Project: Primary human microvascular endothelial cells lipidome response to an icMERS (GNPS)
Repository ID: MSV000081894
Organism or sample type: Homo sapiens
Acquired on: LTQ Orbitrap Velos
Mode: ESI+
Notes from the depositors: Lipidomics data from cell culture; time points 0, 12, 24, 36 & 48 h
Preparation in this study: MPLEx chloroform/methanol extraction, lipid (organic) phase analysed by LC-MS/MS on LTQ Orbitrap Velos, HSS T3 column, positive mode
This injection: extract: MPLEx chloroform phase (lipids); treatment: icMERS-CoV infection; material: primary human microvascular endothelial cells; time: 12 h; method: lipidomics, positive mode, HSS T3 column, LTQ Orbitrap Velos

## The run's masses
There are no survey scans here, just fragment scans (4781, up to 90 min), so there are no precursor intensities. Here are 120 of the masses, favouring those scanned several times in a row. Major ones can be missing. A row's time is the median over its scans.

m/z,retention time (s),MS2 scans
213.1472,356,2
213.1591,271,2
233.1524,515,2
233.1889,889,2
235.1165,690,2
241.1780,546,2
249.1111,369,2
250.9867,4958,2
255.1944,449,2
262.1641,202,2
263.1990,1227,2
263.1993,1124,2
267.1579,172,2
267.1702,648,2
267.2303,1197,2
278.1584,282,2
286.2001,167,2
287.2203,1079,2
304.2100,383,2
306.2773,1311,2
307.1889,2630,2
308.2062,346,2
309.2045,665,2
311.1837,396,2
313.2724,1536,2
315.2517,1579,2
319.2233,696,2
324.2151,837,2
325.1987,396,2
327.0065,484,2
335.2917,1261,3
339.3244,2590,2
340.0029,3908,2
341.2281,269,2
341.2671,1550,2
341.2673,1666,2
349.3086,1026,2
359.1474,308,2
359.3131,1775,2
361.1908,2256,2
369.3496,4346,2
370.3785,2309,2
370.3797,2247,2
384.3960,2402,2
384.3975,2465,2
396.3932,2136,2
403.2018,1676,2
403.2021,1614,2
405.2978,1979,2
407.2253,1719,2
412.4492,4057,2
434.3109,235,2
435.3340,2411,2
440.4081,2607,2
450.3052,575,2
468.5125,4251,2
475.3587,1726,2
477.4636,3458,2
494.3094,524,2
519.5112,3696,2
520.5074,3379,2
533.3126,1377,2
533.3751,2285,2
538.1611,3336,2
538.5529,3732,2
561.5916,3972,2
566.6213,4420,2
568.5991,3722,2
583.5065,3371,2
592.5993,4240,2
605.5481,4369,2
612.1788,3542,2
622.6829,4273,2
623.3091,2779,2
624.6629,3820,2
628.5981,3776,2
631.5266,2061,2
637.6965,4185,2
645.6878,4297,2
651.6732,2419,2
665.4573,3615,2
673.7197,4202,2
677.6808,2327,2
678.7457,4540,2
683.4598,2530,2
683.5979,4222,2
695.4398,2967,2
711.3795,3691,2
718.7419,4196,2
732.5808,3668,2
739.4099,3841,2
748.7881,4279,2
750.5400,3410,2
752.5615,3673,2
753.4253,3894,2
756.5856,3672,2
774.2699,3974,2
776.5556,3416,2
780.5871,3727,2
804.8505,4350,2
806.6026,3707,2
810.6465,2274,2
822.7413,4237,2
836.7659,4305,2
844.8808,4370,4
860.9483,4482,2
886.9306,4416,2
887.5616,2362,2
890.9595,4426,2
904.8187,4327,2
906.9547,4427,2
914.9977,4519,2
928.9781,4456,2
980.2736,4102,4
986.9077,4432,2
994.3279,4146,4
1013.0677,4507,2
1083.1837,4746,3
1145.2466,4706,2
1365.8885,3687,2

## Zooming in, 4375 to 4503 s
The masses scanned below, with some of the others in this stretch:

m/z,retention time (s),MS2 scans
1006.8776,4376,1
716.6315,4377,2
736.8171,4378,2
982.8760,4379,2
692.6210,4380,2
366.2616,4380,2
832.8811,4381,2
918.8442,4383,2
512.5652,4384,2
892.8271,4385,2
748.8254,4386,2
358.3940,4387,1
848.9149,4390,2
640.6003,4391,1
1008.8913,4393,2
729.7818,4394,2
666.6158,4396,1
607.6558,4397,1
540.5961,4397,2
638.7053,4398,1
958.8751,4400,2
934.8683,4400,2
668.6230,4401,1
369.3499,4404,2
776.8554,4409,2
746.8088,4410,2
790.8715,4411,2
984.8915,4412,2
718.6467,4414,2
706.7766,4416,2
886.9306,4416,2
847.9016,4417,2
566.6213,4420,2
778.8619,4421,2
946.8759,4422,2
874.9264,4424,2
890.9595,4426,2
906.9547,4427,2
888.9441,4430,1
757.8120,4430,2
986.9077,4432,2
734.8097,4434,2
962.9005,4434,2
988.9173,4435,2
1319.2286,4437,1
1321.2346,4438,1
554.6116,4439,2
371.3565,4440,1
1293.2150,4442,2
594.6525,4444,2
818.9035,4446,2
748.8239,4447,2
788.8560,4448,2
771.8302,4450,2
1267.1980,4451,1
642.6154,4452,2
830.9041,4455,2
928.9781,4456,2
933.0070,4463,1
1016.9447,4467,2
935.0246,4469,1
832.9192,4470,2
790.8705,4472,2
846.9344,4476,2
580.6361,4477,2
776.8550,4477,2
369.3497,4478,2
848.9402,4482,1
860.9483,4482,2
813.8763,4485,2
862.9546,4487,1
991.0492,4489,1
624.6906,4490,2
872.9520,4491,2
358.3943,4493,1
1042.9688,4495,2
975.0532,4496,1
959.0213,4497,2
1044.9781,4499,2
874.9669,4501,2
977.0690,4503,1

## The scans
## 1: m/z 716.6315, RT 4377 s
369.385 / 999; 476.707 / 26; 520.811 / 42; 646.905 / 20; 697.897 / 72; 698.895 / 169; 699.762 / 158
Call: Best ion formula, uncertain: C49H82NO2+. This scan alone may not settle the call. Some main peaks are unassigned, so the spectrum may be mixed.

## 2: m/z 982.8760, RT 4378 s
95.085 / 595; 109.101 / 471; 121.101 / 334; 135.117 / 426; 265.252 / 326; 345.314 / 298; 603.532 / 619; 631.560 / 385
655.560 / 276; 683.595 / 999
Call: [M+NH4]+ of TG 60:5, C63H112O6 (rule-based lipid annotation).
Peak formulas, by exact mass:
  95.085 C7H11+
  109.101 C8H13+
  121.101 C9H13+
  135.117 C10H15+
  265.252 C18H33O+
  345.314 C24H41O+
  603.532 C39H71O4+
  683.595 C45H79O4+

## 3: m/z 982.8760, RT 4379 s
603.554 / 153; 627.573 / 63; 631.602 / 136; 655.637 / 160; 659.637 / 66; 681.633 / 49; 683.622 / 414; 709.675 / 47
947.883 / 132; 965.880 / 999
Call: Best ion formula, uncertain: C63H116NO6+.

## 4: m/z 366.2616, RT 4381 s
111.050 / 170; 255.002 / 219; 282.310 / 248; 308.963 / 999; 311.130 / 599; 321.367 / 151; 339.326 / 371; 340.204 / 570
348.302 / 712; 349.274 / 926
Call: Best ion formula, uncertain: C21H36NO4+. This scan alone may not settle the call.

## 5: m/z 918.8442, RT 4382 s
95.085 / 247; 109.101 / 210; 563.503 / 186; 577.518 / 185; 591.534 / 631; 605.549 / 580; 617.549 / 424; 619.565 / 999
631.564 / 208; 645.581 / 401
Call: Level 3: TG 55:2 | C58H108O6 | [M+NH4]+.
Peak formulas, by exact mass:
  95.085 C7H11+
  109.101 C8H13+
  563.503 C36H67O4+
  577.518 C37H69O4+
  591.534 C38H71O4+
  605.549 C39H73O4+
  617.549 C40H73O4+
  619.565 C40H75O4+
  631.564 C41H75O4+
  645.581 C42H77O4+

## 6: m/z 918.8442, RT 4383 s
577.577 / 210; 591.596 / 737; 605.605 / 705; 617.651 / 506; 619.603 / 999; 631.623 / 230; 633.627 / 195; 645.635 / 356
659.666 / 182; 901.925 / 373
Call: Ion formula C58H112NO6+; adduct and structure open. Class: Glycerolipids. This scan alone may not settle the call.
Peak formulas, by exact mass:
  619.603 C41H79O3+
  659.666 C45H87O2+

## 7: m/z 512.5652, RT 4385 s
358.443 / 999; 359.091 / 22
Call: Best ion formula, uncertain: C34H72NO+. What was isolated is the M+2 isotope of that ion.

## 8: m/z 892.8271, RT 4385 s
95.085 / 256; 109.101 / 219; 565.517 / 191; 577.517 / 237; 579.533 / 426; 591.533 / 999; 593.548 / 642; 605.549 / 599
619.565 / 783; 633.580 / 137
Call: triacylglycerol; TG 53:1; C56H106O6; [M+NH4]+.
Peak formulas, by exact mass:
  95.085 C7H11+
  109.101 C8H13+
  565.517 C36H69O4+
  577.517 C37H69O4+
  579.533 C37H71O4+
  591.533 C38H71O4+
  593.548 C38H73O4+
  605.549 C39H73O4+
  619.565 C40H75O4+
  633.580 C41H77O4+

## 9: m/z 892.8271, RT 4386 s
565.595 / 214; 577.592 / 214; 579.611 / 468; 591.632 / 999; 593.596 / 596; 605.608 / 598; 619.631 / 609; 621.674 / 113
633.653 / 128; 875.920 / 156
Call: Best ion formula, uncertain: C56H110NO6+.
Peak formulas, by exact mass:
  577.592 C39H77O2+
  633.653 C43H85O2+

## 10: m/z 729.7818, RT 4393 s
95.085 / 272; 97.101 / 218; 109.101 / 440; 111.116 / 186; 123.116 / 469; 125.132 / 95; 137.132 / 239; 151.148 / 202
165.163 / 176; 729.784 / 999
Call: Ion C51H101O+; neutral C51H100O, RDBE 2; structure open.
Peak formulas, by exact mass:
  95.085 C7H11+
  97.101 C7H13+
  109.101 C8H13+
  111.116 C8H15+
  123.116 C9H15+
  125.132 C9H17+
  137.132 C10H17+
  151.148 C11H19+
  165.163 C12H21+
  729.784 C51H101O+ precursor

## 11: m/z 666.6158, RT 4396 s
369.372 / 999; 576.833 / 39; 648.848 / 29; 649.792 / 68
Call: Probably CE 18:2, C45H76O2, as [M+NH4]+. This scan alone may not settle the call.
Peak formulas, by exact mass:
  369.372 C24H49O2+

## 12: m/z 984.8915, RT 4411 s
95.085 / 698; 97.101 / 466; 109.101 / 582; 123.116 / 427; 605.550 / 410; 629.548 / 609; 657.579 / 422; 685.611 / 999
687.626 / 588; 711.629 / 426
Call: [M+NH4]+ of TG 60:4, C63H114O6 (rule-based lipid annotation).
Peak formulas, by exact mass:
  95.085 C7H11+
  97.101 C7H13+
  109.101 C8H13+
  123.116 C9H15+
  605.550 C39H73O4+
  629.548 C41H73O4+
  657.579 C43H77O4+
  685.611 C45H81O4+
  687.626 C45H83O4+
  711.629 C47H83O4+

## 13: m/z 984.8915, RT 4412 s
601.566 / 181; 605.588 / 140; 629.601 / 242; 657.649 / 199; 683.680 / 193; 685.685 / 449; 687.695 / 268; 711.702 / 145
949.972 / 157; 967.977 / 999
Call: Best ion formula, uncertain: C63H118NO6+.

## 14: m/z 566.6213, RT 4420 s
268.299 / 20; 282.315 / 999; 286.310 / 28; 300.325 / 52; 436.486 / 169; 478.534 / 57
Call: Ion formula C38H80NO+; adduct and structure open. Class: Organonitrogen compounds.
Peak formulas, by exact mass:
  282.315 C19H40N+
  300.325 C19H42NO+
  436.486 C30H62N+ (loss of C8H18O)
  478.534 C33H68N+ (loss of C5H12O)

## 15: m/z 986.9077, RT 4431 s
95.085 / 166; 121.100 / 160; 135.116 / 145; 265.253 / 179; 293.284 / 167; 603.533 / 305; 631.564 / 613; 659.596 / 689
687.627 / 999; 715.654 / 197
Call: triacylglycerol; TG 60:3; C63H116O6; [M+NH4]+.
Peak formulas, by exact mass:
  95.085 C7H11+
  121.100 C9H13+
  135.116 C10H15+
  265.253 C18H33O+
  293.284 C20H37O+
  603.533 C39H71O4+
  631.564 C41H75O4+
  659.596 C43H79O4+
  687.627 C45H83O4+
  715.654 C47H87O4+

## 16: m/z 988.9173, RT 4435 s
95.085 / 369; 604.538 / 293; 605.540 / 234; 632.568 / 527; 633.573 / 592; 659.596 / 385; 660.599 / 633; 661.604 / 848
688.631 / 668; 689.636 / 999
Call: Best ion formula, uncertain: C63H120NO6+. What was isolated is the M+2 isotope of that ion.

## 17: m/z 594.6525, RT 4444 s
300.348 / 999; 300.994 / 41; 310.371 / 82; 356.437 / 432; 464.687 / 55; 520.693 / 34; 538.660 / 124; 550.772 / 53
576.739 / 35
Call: Ion formula C40H84NO+; adduct and structure open. This scan alone may not settle the call.

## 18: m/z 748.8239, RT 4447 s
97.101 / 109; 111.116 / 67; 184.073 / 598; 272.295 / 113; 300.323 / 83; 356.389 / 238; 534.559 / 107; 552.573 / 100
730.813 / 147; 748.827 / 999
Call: Precursor loses H2O to 730.813. Low-mass fragments fit 111.116 C8H15+, 97.101 C7H13+. No confident formula. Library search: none.

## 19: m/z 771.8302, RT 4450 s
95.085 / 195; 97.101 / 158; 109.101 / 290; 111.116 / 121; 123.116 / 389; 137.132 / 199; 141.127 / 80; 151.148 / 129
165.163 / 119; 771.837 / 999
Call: Low-mass fragments fit 165.163 C12H21+, 151.148 C11H19+, 141.127 C9H17O+, 137.132 C10H17+, 123.116 C9H15+, 111.116 C8H15+, 109.101 C8H13+, 97.101 C7H13+, 95.085 C7H11+. No confident formula. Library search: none.

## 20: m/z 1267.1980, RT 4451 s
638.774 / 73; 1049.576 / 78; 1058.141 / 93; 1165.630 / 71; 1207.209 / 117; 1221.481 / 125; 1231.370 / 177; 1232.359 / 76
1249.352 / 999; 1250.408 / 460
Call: Best ion formula, uncertain: C86H156NO4+. Another ion of the same compound would help confirm this. Some main peaks are unassigned, so the spectrum may be mixed.

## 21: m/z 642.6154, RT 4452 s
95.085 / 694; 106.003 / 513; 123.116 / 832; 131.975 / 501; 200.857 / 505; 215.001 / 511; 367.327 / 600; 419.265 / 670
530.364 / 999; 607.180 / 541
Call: Best ion formula, uncertain: C43H80NO2+.

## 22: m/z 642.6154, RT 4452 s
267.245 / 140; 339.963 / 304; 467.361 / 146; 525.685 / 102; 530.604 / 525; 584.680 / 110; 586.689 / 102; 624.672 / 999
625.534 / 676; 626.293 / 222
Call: Best ion formula, uncertain: C43H80NO2+.

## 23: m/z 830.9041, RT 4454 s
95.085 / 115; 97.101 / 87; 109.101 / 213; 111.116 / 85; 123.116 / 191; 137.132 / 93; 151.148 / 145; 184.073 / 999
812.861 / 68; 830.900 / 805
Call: Low-mass fragments fit 151.148 C11H19+, 137.132 C10H17+, 123.116 C9H15+, 111.116 C8H15+, 109.101 C8H13+, 97.101 C7H13+, 95.085 C7H11+. No confident formula. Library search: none.

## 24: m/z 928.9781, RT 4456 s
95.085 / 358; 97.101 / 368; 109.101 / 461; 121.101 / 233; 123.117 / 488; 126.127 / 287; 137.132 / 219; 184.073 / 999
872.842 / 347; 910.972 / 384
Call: Precursor loses H2O to 910.972. Low-mass fragments fit 137.132 C10H17+, 126.127 C8H16N+, 123.117 C9H15+, 121.101 C9H13+, 109.101 C8H13+, 97.101 C7H13+, 95.085 C7H11+. No confident formula. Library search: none.

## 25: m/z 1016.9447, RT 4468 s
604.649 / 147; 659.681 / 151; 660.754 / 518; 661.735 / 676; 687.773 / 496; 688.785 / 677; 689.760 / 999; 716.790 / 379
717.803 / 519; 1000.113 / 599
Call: Best ion formula, uncertain: C65H124NO6+. What was isolated is the M+2 isotope of that ion.

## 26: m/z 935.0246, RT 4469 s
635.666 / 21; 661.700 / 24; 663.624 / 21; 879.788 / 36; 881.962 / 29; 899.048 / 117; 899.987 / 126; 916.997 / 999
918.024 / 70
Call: Precursor loses H2O + NH3 to 899.987, HCl to 899.048. No confident formula. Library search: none.

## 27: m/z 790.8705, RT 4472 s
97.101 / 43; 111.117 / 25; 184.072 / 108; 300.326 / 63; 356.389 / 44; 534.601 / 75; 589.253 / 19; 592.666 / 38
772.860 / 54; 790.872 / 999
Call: Precursor loses H2O to 772.860. Low-mass fragments fit 111.117 C8H15+, 97.101 C7H13+. No confident formula. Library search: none.

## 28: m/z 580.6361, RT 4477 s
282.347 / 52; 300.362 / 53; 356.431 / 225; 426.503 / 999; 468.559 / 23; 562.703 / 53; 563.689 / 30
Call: Ion formula C39H82NO+; adduct and structure open. This scan alone may not settle the call.

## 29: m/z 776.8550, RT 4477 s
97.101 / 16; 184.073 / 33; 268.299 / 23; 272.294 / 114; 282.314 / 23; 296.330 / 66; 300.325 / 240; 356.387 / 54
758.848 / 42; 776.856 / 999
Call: Precursor loses H2O to 758.848. Low-mass fragments fit 97.101 C7H13+. No confident formula. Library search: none.

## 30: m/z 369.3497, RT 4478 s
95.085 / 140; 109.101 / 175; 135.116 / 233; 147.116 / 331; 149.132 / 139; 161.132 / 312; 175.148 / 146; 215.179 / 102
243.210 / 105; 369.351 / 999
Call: Ion formula C27H45+; adduct and structure open. Class: Steroids and steroid derivatives.
Peak formulas, by exact mass:
  95.085 C7H11+
  109.101 C8H13+
  135.116 C10H15+
  147.116 C11H15+
  149.132 C11H17+
  161.132 C12H17+
  175.148 C13H19+ (loss of C14H26)
  215.179 C16H23+ (loss of C11H22)
  243.210 C18H27+ (loss of C9H18)
  369.351 C27H45+ precursor

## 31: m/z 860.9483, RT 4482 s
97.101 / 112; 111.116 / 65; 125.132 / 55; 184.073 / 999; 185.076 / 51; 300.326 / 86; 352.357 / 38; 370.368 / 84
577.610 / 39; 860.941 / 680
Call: Low-mass fragments fit 125.132 C9H17+, 111.116 C8H15+, 97.101 C7H13+. No confident formula. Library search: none.

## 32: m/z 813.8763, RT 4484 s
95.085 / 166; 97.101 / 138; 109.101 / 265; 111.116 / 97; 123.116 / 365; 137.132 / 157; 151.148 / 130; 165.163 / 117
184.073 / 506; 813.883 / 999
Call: Low-mass fragments fit 165.163 C12H21+, 151.148 C11H19+, 137.132 C10H17+, 123.116 C9H15+, 111.116 C8H15+, 109.101 C8H13+, 97.101 C7H13+, 95.085 C7H11+. No confident formula. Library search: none.

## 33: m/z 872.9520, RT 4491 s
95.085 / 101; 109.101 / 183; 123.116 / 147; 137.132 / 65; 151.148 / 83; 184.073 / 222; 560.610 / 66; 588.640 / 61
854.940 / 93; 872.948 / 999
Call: Precursor loses H2O to 854.940. Low-mass fragments fit 151.148 C11H19+, 137.132 C10H17+, 123.116 C9H15+, 109.101 C8H13+, 95.085 C7H11+. No confident formula. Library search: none.

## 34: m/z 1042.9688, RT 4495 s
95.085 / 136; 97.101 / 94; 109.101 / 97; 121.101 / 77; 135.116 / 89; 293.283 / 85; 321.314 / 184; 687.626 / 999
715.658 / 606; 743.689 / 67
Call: Ion C67H128NO6+, likely [M+NH4]+ of C67H124O6; structure open. Class: Glycerolipids.
Peak formulas, by exact mass:
  95.085 C7H11+
  97.101 C7H13+
  109.101 C8H13+
  121.101 C9H13+
  135.116 C10H15+
  293.283 C20H37O+
  321.314 C22H41O+
  687.626 C45H83O4+
  715.658 C47H87O4+
  743.689 C49H91O4+

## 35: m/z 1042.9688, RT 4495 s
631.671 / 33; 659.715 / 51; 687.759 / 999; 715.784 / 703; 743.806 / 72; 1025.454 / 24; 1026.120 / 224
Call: Best ion formula, uncertain: C67H128NO6+. This scan alone may not settle the call.

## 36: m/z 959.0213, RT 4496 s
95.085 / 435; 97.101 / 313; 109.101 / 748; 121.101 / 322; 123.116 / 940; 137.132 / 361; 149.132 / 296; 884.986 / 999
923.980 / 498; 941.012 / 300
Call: Precursor loses H2O to 941.012. Low-mass fragments fit 149.132 C11H17+, 137.132 C10H17+, 123.116 C9H15+, 121.101 C9H13+, 109.101 C8H13+, 97.101 C7H13+, 95.085 C7H11+. No confident formula. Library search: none.

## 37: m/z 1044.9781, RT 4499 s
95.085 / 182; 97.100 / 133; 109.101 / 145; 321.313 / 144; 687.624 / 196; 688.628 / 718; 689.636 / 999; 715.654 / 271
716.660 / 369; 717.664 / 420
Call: Ion formula C67H128NO6+; adduct and structure open. What was isolated is the M+2 isotope of that ion.

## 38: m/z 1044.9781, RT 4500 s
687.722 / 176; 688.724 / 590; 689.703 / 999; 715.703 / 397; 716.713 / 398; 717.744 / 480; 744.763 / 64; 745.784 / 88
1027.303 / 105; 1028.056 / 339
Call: Ion formula C67H128NO6+; adduct and structure open. What was isolated is the M+2 isotope of that ion.

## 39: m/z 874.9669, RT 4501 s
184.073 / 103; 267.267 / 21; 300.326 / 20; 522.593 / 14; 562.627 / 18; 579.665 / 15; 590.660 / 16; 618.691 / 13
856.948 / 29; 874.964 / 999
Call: No confident formula. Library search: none.

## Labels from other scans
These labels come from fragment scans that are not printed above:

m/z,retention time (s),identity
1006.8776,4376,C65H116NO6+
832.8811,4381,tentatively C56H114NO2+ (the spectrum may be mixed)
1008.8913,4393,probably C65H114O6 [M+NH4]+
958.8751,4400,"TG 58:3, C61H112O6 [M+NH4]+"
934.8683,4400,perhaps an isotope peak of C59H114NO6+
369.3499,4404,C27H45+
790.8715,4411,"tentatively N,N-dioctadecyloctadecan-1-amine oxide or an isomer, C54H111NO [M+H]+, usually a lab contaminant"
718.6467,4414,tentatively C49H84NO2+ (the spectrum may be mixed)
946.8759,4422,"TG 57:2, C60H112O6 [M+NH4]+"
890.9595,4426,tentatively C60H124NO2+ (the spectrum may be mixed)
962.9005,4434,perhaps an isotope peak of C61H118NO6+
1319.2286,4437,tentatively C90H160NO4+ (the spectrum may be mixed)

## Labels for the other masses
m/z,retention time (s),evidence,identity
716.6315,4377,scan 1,tentatively C49H82NO2+ (the spectrum may be mixed)
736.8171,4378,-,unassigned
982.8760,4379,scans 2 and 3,"TG 60:5, C63H112O6 [M+NH4]+"
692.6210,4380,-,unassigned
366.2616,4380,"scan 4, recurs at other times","tentatively C21H36NO4+ (perhaps background, or a peak's tail)"
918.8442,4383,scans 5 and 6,"TG 55:2, C58H108O6 [M+NH4]+"
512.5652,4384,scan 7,perhaps an isotope peak of C34H72NO+
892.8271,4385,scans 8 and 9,"TG 53:1, C56H106O6 [M+NH4]+"
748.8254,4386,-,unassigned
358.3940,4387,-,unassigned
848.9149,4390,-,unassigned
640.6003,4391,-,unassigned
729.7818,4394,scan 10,C51H101O+
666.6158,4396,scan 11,"likely CE 18:2, C45H76O2 [M+NH4]+"
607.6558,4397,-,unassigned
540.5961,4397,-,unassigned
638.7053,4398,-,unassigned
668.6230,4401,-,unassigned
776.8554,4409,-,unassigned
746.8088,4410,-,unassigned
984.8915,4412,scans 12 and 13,"TG 60:4, C63H114O6 [M+NH4]+"
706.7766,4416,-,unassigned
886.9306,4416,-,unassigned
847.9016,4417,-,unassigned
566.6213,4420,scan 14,C38H80NO+
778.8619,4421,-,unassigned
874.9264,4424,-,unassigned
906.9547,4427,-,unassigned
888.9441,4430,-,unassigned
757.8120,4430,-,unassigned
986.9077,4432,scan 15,"TG 60:3, C63H116O6 [M+NH4]+"
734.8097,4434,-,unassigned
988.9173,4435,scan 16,perhaps an isotope peak of C63H120NO6+
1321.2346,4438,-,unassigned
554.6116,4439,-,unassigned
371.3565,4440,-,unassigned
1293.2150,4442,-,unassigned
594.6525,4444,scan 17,probably C40H84NO+
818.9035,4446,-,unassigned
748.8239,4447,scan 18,unassigned
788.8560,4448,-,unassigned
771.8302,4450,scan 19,unassigned
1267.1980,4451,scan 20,tentatively C86H156NO4+ (the spectrum may be mixed)
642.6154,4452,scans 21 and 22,tentatively C43H80NO2+
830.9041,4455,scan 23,unassigned
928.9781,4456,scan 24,unassigned
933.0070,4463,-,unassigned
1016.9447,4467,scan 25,perhaps an isotope peak of C65H124NO6+
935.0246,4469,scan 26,unassigned
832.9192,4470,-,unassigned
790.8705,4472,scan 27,unassigned
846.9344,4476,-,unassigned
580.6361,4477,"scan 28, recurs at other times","probably C39H82NO+ (perhaps background, or a peak's tail)"
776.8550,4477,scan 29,unassigned
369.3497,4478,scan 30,C27H45+
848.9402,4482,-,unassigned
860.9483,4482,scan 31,unassigned
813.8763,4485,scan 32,unassigned
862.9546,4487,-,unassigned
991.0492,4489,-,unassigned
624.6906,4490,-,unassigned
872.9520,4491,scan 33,unassigned
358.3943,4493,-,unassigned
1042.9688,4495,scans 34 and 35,probably C67H124O6 [M+NH4]+
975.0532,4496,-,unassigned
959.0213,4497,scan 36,unassigned
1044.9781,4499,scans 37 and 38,perhaps an isotope peak of C67H128NO6+
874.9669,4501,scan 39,unassigned
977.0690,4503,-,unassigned